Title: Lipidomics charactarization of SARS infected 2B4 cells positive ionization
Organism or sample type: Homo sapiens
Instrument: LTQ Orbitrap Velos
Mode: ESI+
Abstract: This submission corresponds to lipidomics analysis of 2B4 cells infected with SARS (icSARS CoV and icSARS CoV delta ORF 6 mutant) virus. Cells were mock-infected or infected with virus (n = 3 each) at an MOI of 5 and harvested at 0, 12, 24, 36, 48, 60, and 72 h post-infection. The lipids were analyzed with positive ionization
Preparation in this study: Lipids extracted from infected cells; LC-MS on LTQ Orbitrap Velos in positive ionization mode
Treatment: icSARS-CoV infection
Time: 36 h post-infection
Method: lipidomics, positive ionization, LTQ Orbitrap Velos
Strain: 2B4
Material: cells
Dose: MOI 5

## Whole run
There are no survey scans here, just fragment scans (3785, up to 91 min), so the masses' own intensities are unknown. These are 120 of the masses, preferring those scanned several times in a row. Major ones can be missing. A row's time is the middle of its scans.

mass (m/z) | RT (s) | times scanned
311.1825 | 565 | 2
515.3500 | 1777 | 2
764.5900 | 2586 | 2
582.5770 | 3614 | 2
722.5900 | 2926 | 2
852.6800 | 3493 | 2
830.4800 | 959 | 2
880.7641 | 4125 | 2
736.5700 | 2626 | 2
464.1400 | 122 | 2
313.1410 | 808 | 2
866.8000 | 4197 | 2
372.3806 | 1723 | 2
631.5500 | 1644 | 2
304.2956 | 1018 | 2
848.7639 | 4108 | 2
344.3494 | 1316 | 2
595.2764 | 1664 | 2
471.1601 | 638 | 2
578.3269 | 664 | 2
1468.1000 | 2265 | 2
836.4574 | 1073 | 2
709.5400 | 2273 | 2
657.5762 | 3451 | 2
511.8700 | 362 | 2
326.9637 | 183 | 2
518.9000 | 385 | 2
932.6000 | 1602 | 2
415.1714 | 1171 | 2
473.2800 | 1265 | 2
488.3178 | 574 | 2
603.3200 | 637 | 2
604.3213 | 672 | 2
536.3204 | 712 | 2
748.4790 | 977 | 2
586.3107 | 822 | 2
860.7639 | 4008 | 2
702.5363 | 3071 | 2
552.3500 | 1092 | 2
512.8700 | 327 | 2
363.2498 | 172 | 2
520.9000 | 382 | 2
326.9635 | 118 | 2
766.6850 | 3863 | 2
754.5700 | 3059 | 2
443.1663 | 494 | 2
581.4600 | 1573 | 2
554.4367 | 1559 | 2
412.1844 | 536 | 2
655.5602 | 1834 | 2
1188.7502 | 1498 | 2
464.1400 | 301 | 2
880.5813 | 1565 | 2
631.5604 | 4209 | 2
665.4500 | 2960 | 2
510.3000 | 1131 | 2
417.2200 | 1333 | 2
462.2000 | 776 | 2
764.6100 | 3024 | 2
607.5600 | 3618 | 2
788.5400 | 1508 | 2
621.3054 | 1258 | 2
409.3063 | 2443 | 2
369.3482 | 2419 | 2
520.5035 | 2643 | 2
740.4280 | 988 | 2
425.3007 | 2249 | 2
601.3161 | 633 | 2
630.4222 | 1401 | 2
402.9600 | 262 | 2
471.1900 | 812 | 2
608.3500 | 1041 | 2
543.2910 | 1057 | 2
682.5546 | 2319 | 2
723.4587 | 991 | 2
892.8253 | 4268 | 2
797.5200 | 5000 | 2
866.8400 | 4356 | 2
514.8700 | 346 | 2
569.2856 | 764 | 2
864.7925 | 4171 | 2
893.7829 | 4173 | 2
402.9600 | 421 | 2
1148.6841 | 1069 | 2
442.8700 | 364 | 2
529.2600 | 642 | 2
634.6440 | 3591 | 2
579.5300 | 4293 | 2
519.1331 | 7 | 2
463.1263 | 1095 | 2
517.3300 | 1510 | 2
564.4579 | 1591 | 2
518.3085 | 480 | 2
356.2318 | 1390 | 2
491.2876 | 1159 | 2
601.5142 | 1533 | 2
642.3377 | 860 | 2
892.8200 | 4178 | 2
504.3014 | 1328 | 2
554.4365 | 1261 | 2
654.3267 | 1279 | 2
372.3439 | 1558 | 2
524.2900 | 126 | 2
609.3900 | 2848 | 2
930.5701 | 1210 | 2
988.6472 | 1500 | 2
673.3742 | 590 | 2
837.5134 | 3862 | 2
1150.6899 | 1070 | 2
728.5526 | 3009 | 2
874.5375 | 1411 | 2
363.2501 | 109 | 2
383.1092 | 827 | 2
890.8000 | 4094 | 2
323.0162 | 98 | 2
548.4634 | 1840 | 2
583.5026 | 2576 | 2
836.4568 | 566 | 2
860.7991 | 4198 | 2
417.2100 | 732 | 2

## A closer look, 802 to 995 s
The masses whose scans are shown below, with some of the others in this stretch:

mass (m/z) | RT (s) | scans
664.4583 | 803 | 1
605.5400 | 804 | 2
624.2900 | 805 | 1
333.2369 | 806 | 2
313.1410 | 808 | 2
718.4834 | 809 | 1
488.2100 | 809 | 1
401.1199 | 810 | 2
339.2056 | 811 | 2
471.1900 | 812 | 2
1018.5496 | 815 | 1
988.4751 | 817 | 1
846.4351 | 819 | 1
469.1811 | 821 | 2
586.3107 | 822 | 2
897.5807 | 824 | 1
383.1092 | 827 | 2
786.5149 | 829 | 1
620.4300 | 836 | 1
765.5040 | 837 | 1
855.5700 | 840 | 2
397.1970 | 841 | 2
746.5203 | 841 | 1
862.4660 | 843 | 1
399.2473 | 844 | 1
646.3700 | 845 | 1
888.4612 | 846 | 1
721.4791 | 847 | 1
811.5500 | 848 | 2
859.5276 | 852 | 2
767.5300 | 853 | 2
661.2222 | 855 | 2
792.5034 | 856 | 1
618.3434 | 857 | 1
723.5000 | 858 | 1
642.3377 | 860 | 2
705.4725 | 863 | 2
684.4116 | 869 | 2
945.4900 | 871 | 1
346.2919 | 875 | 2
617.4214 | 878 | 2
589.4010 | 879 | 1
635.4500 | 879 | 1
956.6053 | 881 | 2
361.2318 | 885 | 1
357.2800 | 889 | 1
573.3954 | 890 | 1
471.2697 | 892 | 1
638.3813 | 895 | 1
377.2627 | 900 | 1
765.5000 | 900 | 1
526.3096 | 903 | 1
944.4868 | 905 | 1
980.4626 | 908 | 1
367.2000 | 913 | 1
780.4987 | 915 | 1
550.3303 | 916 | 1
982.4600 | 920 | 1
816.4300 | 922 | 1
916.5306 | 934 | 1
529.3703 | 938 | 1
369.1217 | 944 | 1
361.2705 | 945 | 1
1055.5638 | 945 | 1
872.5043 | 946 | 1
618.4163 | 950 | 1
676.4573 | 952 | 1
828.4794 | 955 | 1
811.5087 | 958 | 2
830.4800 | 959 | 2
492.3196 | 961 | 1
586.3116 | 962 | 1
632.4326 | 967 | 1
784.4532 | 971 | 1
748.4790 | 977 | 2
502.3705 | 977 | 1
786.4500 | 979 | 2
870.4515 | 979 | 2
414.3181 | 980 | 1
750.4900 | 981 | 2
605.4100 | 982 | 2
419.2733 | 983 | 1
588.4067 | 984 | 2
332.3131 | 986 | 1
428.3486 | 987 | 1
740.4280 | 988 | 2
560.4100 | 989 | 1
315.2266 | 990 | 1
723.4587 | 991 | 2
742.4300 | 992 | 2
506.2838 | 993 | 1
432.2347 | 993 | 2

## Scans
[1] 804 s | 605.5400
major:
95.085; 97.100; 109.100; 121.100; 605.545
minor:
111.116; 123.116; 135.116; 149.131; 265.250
Low-mass fragments fit 149.131 C11H17+, 135.116 C10H15+, 123.116 C9H15+, 121.100 C9H13+, 111.116 C8H15+, 109.100 C8H13+, 97.100 C7H13+, 95.085 C7H11+. Tentative formulas, best first: C34H73N2O6+, score 0.19. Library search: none.

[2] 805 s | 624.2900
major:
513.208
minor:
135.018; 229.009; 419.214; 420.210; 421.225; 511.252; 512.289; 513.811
Tentative formulas, best first: C30H46N3O9S+, score 0.13. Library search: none.

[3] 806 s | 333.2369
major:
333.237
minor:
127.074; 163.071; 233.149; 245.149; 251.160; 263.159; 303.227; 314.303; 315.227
Neutral losses: H2O to 315.227, CH2O to 303.227. Low-mass fragments fit 127.074 C7H11O2+. Tentative formulas, best first: C19H34NaO3+, score 0.21. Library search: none.

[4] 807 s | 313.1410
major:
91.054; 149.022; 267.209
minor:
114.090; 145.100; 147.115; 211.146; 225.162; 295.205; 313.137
Likely formula C19H20O4 ([M+H]+, ion C19H21O4+). Class: Benzene and substituted derivatives.
Structure candidates for C19H20O4 [M+H]+, most likely first: Benzyl butyl phthalate, CCCCOC(=O)c1ccccc1C(=O)OCc1ccccc1 (18%) | 2-(1-phenylpentoxycarbonyl)benzoic acid, CCCCC(OC(=O)c1ccccc1C(=O)O)c1ccccc1 (4%) | none of these (78%)
Annotated peaks: m/z 225.162 C17H21+ | m/z 211.146 C16H19+ | m/z 149.022 C8H5O3+ | m/z 147.115 C11H15+ | m/z 145.100 C11H13+ | m/z 91.054 C7H7+

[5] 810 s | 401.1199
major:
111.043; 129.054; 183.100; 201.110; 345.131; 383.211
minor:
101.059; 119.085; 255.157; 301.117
Low-mass fragments fit 129.054 C6H9O3+, 119.085 C9H11+, 111.043 C6H7O2+, 101.059 C5H9O2+. No confident formula. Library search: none.

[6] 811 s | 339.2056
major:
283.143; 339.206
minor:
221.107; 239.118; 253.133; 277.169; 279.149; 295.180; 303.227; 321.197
Neutral losses: C4H8 to 283.143. Tentative formulas, best first: C20H32ClO2+, score 0.39. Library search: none.

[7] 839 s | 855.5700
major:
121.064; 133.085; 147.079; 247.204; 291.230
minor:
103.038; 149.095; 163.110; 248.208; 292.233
Low-mass fragments fit 163.110 C11H15O+, 149.095 C10H13O+, 133.085 C6H13O3+, 121.064 C8H9O+, 103.038 C4H7O3+. No confident formula. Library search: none.

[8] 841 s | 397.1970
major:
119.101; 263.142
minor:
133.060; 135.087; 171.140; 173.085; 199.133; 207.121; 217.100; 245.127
Ion formula probably C24H29O5+.

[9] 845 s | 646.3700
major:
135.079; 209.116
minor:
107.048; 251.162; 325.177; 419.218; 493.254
Likely formula C39H48O7 ([M+NH4]+, ion C39H52NO7+). Class: Benzene and substituted derivatives.
Structure candidates for C39H48O7 [M+NH4]+, most likely first: CC(C)OCC(O)COc1ccc(C(C)(C)c2ccc(OCC(O)COc3ccc(C(C)(C)c4ccc(O)cc4)cc3)cc2)cc1 (in silico) (14%) | CC(C)Oc1ccc(C(C)(C)c2ccc(OCC(O)COc3ccc(C(C)(C)c4ccc(OCC(O)CO)cc4)cc3)cc2)cc1 (in silico) (4%) | none of these (82%)
Annotated peaks: m/z 493.254 C30H37O6+ | m/z 419.218 C27H31O4+ | m/z 325.177 C21H25O3+ | m/z 251.162 C15H23O3+ | m/z 209.116 C12H17O3+ | m/z 135.079 C9H11O+

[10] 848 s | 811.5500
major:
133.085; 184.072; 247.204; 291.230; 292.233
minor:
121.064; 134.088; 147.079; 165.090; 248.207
Low-mass fragments fit 133.085 C6H13O3+, 121.064 C8H9O+. No confident formula. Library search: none.

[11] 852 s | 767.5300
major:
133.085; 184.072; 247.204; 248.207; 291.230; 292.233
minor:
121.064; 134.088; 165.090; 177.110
Low-mass fragments fit 133.085 C6H13O3+, 121.064 C8H9O+. No confident formula. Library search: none.

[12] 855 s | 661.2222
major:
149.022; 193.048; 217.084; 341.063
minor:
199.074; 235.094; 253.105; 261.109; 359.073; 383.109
Ion formula probably C36H37O12+.
Structure candidates for C36H36O12 [M+H]+, most likely first: CC1(C)COC(=O)c2ccccc2C(=O)OCCOC(=O)c2ccccc2C(=O)OCC(C)(C)COC(=O)c2ccccc2C(=O)OC1 (in silico) (15%) | none of these (85%)
Annotated peaks: m/z 383.109 C21H19O7+ | m/z 359.073 C18H15O8+ | m/z 341.063 C18H13O7+ | m/z 261.109 C15H17O4+ | m/z 253.105 C13H17O5+ | m/z 235.094 C13H15O4+ | m/z 217.084 C13H13O3+ | m/z 199.074 C13H11O2+ | m/z 193.048 C10H9O4+ | m/z 149.022 C8H5O3+

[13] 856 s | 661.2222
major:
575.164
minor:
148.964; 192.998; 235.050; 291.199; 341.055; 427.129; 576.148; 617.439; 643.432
Ion formula probably C36H37O12+. This scan alone may not settle the call.
Structure candidates for C36H36O12 [M+H]+, most likely first: CC1(C)COC(=O)c2ccccc2C(=O)OCCOC(=O)c2ccccc2C(=O)OCC(C)(C)COC(=O)c2ccccc2C(=O)OC1 (in silico) (10%) | none of these (90%)
Annotated peaks: m/z 575.164 C35H27O8+

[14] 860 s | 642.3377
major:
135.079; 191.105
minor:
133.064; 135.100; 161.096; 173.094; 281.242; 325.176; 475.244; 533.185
[M+NH4]+ of C39H44O7; best candidate, uncertain: CC(C)(c1ccc(OCC(O)COc2ccc(C(C)(C)c3ccc(OCC4CO4)cc3)cc2)cc1)c1ccc(OCC2CO2)cc1.
Structure candidates for C39H44O7 [M+NH4]+, most likely first: CC(C)(c1ccc(OCC(O)COc2ccc(C(C)(C)c3ccc(OCC4CO4)cc3)cc2)cc1)c1ccc(OCC2CO2)cc1 (67%) | none of these (33%)
Annotated peaks: m/z 475.244 C30H35O5+ | m/z 325.176 C21H25O3+ | m/z 191.105 C12H15O2+ | m/z 173.094 C12H13O+ | m/z 161.096 C11H13O+ | m/z 135.100 C6H15O3+ | m/z 135.079 C9H11O+ | m/z 133.064 C9H9O+

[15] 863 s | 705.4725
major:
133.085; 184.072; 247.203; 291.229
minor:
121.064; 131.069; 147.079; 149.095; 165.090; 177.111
Low-mass fragments fit 165.090 C10H13O2+, 149.095 C10H13O+, 133.085 C6H13O3+, 131.069 C6H11O3+, 121.064 C8H9O+. No confident formula. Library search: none.

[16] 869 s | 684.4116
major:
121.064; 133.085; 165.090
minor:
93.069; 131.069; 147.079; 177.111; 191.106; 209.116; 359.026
[M+NH4]+ of C32H58O14; best candidate, uncertain: OCCOCCOCCOCCOCCOCCOCCOCCOCCOCCOCCOCCOCCOc1ccccc1. Class: Phenol ethers.
Structure candidates for C32H58O14 [M+NH4]+, most likely first: OCCOCCOCCOCCOCCOCCOCCOCCOCCOCCOCCOCCOCCOc1ccccc1 (57%) | none of these (43%)
Annotated peaks: m/z 209.116 C12H17O3+ | m/z 177.111 C8H17O4+ | m/z 165.090 C10H13O2+ | m/z 147.079 C10H11O+ | m/z 133.085 C6H13O3+ | m/z 131.069 C6H11O3+ | m/z 121.064 C8H9O+ | m/z 93.069 C7H9+

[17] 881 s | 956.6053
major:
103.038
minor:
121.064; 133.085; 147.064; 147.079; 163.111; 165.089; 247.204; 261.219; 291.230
Low-mass fragments fit 133.085 C6H13O3+, 121.064 C8H9O+, 103.038 C4H7O3+. No confident formula. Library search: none.

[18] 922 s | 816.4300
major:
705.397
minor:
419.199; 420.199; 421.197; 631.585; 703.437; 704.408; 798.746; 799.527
Ion formula probably C51H60NO8+. What was isolated is the M+2 isotope of that ion.

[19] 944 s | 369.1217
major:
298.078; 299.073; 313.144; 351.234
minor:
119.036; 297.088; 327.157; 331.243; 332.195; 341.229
Ion formula C21H22O4P+; adduct and structure open. This scan alone may not settle the call.

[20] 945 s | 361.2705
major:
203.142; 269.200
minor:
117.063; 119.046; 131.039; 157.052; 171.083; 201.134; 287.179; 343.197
Ion formula probably C23H37O3+. Some main peaks are unassigned, so the spectrum may be mixed.

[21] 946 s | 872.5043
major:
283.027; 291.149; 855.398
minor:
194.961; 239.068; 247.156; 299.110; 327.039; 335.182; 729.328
Ion formula probably C48H74NO13+. This scan alone may not settle the call.

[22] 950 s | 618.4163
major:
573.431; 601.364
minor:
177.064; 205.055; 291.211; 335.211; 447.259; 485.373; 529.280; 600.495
Ion formula probably C32H60NO10+. This scan alone may not settle the call. Some main peaks are unassigned, so the spectrum may be mixed.

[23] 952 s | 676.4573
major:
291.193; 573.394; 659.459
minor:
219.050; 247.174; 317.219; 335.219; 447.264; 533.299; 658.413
[M+NH4]+ of C35H62O11; a weak lead is CCCCCCCCCc1ccc(OCCOCCOCCOCCOCCOCCOCCOCCOCCOCC=O)cc1 or something close to it. This scan alone may not settle the call.
Annotated peaks: m/z 573.394 C31H57O9+ | m/z 335.219 C20H31O4+ | m/z 291.193 C18H27O3+

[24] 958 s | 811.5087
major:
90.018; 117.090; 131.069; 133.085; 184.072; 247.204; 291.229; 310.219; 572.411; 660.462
Low-mass fragments fit 133.085 C6H13O3+, 131.069 C6H11O3+, 117.090 C6H13O2+. No confident formula. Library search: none.

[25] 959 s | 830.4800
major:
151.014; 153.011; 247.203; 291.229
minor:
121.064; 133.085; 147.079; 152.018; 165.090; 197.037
Low-mass fragments fit 133.085 C6H13O3+, 121.064 C8H9O+. No confident formula. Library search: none.

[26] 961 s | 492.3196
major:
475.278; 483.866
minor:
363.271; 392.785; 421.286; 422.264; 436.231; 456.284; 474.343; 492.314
Ion formula probably C28H47NO4P+. This ion alone may not settle the call. Some main peaks are unassigned, so the spectrum may be mixed.

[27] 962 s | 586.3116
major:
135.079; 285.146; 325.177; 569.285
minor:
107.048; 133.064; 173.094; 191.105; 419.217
[M+NH4]+ of C36H40O6; a weak lead is CC(C)(c1ccc(O)cc1)c1ccc(OCC(O)COc2ccc(C(C)(C)c3ccc(OCC4CO4)cc3)cc2)cc1 or something close to it. Class: Benzene and substituted derivatives.
Structure candidates for C36H40O6 [M+NH4]+, most likely first: CC(C)(c1ccc(O)cc1)c1ccc(OCC(O)COc2ccc(C(C)(C)c3ccc(OCC4CO4)cc3)cc2)cc1 (22%) | CC1(C)c2ccc(cc2)OCC(O)COc2ccc(cc2)C(C)(C)c2ccc(cc2)OCC(O)COc2ccc1cc2 (22%) | none of these (56%)
Annotated peaks: m/z 569.285 C36H41O6+ | m/z 419.217 C27H31O4+ | m/z 325.177 C21H25O3+ | m/z 285.146 C18H21O3+ | m/z 191.105 C12H15O2+ | m/z 173.094 C12H13O+ | m/z 135.079 C9H11O+ | m/z 133.064 C9H9O+

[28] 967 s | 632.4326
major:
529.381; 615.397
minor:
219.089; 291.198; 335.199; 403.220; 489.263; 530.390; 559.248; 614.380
Ion formula probably C33H62NO10+. This scan alone may not settle the call.

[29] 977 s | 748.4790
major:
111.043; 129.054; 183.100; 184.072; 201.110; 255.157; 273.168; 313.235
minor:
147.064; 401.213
Likely formula C38H66O13 ([M+NH4]+, ion C38H70NO13+).
Annotated peaks: m/z 401.213 C20H33O8+ | m/z 313.235 C18H33O4+ | m/z 273.168 C14H25O5+ | m/z 255.157 C14H23O4+ | m/z 201.110 C10H17O4+ | m/z 183.100 C10H15O3+ | m/z 147.064 C6H11O4+ | m/z 129.054 C6H9O3+ | m/z 111.043 C6H7O2+

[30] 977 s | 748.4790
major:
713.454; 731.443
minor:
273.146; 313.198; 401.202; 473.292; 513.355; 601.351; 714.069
Ion formula probably C38H70NO13+. This scan alone may not settle the call.

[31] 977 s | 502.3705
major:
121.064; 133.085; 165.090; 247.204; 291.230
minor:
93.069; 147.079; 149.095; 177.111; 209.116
[M+NH4]+ of C27H48O7; a weak lead is CCCCCCCCCc1ccc(OCCOCCOCCOCCOCCOCCO)cc1 or something close to it.
Structure candidates for C27H48O7 [M+NH4]+, most likely first: CCCCCCCCCc1ccc(OCCOCCOCCOCCOCCOCCO)cc1 (37%) | CCCCCCC(C)(C)c1ccc(OCCOCCOCCOCCOCCOCCO)cc1 (29%) | CCC(C)CCC(CC)c1ccc(OCCOCCOCCOCCOCCOCCO)cc1 (4%) | none of these (30%)
Annotated peaks: m/z 247.204 C17H27O+ | m/z 209.116 C12H17O3+ | m/z 165.090 C10H13O2+ | m/z 149.095 C10H13O+ | m/z 147.079 C10H11O+ | m/z 121.064 C8H9O+ | m/z 93.069 C7H9+

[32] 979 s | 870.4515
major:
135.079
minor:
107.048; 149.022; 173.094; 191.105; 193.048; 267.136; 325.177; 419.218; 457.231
Likely formula C54H60O9 ([M+NH4]+, ion C54H64NO9+).
Structure candidates for C54H60O9 [M+NH4]+, most likely first: CC(C)(c1ccc(O)cc1)c1ccc(OCC(O)COc2ccc(C(C)(C)c3ccc(OCC(O)COc4ccc(C(C)(C)c5ccc(OCC6CO6)cc5)cc4)cc3)cc2)cc1 (in silico) (20%) | CC1(C)c2ccc(cc2)OCC(O)COc2ccc(cc2)C(C)(C)c2ccc(cc2)OCC(O)COc2ccc(cc2)C(C)(C)c2ccc(cc2)OCC(O)COc2ccc1cc2 (4%) | none of these (76%)
Annotated peaks: m/z 419.218 C27H31O4+ | m/z 325.177 C21H25O3+ | m/z 267.136 C18H19O2+ | m/z 191.105 C12H15O2+ | m/z 173.094 C12H13O+ | m/z 135.079 C9H11O+ | m/z 107.048 C7H7O+

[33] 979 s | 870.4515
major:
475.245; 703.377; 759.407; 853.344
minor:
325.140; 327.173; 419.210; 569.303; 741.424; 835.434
Ion formula probably C54H64NO9+. This scan alone may not settle the call.
Annotated peaks: m/z 759.407 C48H57NO7+• | m/z 741.424 C53H57O3+ | m/z 703.377 C42H55O9+ | m/z 569.303 C43H39N+• | m/z 475.245 C30H35O5+ | m/z 327.173 C24H23O+ | m/z 325.140 C20H21O4+

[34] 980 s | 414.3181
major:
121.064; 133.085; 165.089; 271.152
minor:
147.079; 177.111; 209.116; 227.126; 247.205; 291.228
Likely formula C23H40O5 ([M+NH4]+, ion C23H44NO5+).
Annotated peaks: m/z 271.152 C14H23O5+ | m/z 227.126 C12H19O4+ | m/z 209.116 C12H17O3+ | m/z 165.089 C10H13O2+ | m/z 147.079 C10H11O+ | m/z 121.064 C8H9O+

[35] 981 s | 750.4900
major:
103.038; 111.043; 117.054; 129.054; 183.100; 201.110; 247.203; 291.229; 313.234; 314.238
Low-mass fragments fit 129.054 C6H9O3+, 117.054 C5H9O3+, 111.043 C6H7O2+, 103.038 C4H7O3+. No confident formula. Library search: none.

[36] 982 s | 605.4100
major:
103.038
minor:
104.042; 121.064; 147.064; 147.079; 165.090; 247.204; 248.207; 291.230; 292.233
Low-mass fragments fit 121.064 C8H9O+, 103.038 C4H7O3+. Tentative formulas, best first: C34H57N2O7+, score 0.39. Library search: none.

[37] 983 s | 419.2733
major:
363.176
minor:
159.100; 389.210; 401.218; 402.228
Comes out with scan 34, and together they fit one molecule, C23H40O5, as [M+NH4]+ there and [M+Na]+ here. That would make the ion C23H40NaO5+.

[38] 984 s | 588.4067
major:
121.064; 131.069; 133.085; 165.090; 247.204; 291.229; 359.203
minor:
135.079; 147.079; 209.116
Likely formula C31H54O9 ([M+NH4]+, ion C31H58NO9+).
Structure candidates for C31H54O9 [M+NH4]+, most likely first: CCCCCCCCCc1ccc(OCCOCCOCCOCCOCCOCCOCCC(=O)OC)cc1 (48%) | CCCCCCCCCc1ccc(OCCOCCOCCOCCOCCOCCOCCCC(=O)O)cc1 (15%) | none of these (37%)
Annotated peaks: m/z 359.203 C18H31O7+ | m/z 291.229 C19H31O2+ | m/z 247.204 C17H27O+ | m/z 209.116 C12H17O3+ | m/z 165.090 C10H13O2+ | m/z 147.079 C10H11O+ | m/z 135.079 C9H11O+ | m/z 131.069 C6H11O3+ | m/z 121.064 C8H9O+

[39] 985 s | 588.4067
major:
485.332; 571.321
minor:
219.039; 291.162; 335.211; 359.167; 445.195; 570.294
Ion formula probably C31H58NO9+. This scan alone may not settle the call.
Annotated peaks: m/z 485.332 C26H47NO7+• | m/z 359.167 C17H27O8+

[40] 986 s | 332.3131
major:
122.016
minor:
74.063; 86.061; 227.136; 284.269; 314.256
Ion formula probably C19H42NO3+. This scan alone may not settle the call.

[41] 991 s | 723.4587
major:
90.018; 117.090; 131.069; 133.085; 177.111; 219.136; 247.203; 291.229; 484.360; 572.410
Low-mass fragments fit 133.085 C6H13O3+, 131.069 C6H11O3+, 117.090 C6H13O2+. No confident formula. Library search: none.

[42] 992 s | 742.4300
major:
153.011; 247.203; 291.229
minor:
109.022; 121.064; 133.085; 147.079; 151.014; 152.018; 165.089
Low-mass fragments fit 133.085 C6H13O3+, 121.064 C8H9O+. No confident formula. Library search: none.

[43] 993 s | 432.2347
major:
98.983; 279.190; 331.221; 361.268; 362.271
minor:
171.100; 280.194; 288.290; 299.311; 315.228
Ion formula probably C24H34NO6+. This scan alone may not settle the call. Some main peaks are unassigned, so the spectrum may be mixed.

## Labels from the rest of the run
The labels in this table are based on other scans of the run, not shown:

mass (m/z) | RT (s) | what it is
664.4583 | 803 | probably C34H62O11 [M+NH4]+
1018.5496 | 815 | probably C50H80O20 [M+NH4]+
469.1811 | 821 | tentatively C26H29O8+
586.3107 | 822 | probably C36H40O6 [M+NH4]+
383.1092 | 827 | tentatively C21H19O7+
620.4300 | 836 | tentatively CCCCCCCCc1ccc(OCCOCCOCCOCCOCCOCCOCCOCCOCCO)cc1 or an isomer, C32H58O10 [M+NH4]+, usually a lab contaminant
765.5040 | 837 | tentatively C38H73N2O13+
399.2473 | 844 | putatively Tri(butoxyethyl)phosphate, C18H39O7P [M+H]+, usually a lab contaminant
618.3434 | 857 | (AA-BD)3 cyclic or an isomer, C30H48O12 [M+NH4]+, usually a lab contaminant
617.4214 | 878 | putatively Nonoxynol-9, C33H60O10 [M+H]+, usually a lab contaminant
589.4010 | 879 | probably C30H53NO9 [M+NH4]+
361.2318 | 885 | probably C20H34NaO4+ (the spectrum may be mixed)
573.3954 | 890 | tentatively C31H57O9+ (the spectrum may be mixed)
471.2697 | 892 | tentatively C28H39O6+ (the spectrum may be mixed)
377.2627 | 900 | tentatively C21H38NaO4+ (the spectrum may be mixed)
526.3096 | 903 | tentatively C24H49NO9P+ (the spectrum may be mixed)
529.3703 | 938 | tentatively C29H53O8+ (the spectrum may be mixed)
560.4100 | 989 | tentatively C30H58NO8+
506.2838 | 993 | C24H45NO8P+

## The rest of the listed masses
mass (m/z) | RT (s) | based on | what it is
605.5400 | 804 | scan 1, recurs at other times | unknown (perhaps background, or a peak's tail)
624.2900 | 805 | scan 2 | unknown
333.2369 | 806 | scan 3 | unknown
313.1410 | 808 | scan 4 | probably C19H20O4 [M+H]+
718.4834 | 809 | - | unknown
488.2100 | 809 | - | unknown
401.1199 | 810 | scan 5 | unknown
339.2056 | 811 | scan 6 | unknown
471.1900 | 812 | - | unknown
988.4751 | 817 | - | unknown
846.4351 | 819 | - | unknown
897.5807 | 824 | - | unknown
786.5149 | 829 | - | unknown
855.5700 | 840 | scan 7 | unknown
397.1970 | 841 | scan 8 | tentatively C24H29O5+
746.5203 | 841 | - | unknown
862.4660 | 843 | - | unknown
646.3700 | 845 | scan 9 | probably C39H48O7 [M+NH4]+
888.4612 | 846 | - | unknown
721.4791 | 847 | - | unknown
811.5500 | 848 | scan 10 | unknown
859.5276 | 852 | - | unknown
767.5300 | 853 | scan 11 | unknown
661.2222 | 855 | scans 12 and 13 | tentatively C36H37O12+
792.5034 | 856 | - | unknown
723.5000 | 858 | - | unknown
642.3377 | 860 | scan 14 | tentatively CC(C)(c1ccc(OCC(O)COc2ccc(C(C)(C)c3ccc(OCC4CO4)cc3)cc2)cc1)c1ccc(OCC2CO2)cc1, C39H44O7 [M+NH4]+, usually a lab contaminant
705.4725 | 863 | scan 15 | unknown
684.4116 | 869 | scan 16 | tentatively OCCOCCOCCOCCOCCOCCOCCOCCOCCOCCOCCOCCOCCOc1ccccc1, C32H58O14 [M+NH4]+, usually a lab contaminant
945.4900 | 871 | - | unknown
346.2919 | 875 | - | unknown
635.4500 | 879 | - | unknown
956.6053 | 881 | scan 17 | unknown
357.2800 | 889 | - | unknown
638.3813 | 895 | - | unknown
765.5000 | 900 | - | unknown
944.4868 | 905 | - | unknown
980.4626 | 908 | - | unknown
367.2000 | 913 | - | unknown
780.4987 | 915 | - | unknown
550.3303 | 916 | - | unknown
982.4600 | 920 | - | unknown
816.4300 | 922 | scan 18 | perhaps an isotope peak of C51H60NO8+
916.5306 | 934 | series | probably an ethoxylated polymer, in a series with steps of C2H4O
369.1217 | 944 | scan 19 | probably C21H22O4P+
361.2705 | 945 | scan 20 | tentatively C23H37O3+ (the spectrum may be mixed)
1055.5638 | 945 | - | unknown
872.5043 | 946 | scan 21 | tentatively C48H74NO13+, in a PEG-type series, so probably a contaminant
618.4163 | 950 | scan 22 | tentatively C32H60NO10+ (the spectrum may be mixed)
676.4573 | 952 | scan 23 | tentatively CCCCCCCCCc1ccc(OCCOCCOCCOCCOCCOCCOCCOCCOCCOCC=O)cc1 or an isomer, C35H62O11 [M+NH4]+, usually a lab contaminant
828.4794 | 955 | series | probably an ethoxylated polymer, in a series with steps of C2H4O
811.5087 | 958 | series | probably an ethoxylated polymer, in a series with steps of C2H4O
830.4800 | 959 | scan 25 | unknown
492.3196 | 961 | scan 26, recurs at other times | tentatively C28H47NO4P+ (the spectrum may be mixed) (perhaps background, or a peak's tail)
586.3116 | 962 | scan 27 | tentatively CC(C)(c1ccc(O)cc1)c1ccc(OCC(O)COc2ccc(C(C)(C)c3ccc(OCC4CO4)cc3)cc2)cc1 or an isomer, C36H40O6 [M+NH4]+, usually a lab contaminant
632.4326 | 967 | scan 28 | tentatively C33H62NO10+
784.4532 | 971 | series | probably an ethoxylated polymer, in a series with steps of C2H4O
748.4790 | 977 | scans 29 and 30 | probably C38H66O13 [M+NH4]+
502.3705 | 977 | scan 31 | tentatively CCCCCCCCCc1ccc(OCCOCCOCCOCCOCCOCCO)cc1 or an isomer, C27H48O7 [M+NH4]+, usually a lab contaminant
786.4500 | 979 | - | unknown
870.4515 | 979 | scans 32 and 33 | probably C54H60O9 [M+NH4]+
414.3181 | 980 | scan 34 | probably C23H40O5 [M+NH4]+
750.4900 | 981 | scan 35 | unknown
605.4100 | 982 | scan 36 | unknown
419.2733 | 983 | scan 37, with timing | probably [M+Na]+ of the molecule that gives 414.3181 (C23H40O5)
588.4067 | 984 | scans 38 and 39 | probably C31H54O9 [M+NH4]+
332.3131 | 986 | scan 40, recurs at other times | tentatively C19H42NO3+ (perhaps background, or a peak's tail)
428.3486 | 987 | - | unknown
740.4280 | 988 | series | probably an ethoxylated polymer, in a series with steps of C2H4O
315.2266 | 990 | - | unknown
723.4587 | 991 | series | probably an ethoxylated polymer, in a series with steps of C2H4O
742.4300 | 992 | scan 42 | unknown
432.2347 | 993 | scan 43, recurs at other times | tentatively C24H34NO6+ (the spectrum may be mixed) (perhaps background, or a peak's tail)

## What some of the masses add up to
- At 980 s, 2 masses probably come from one molecule, C23H40O5: 414.3181 [M+NH4]+ and 419.2733 [M+Na]+.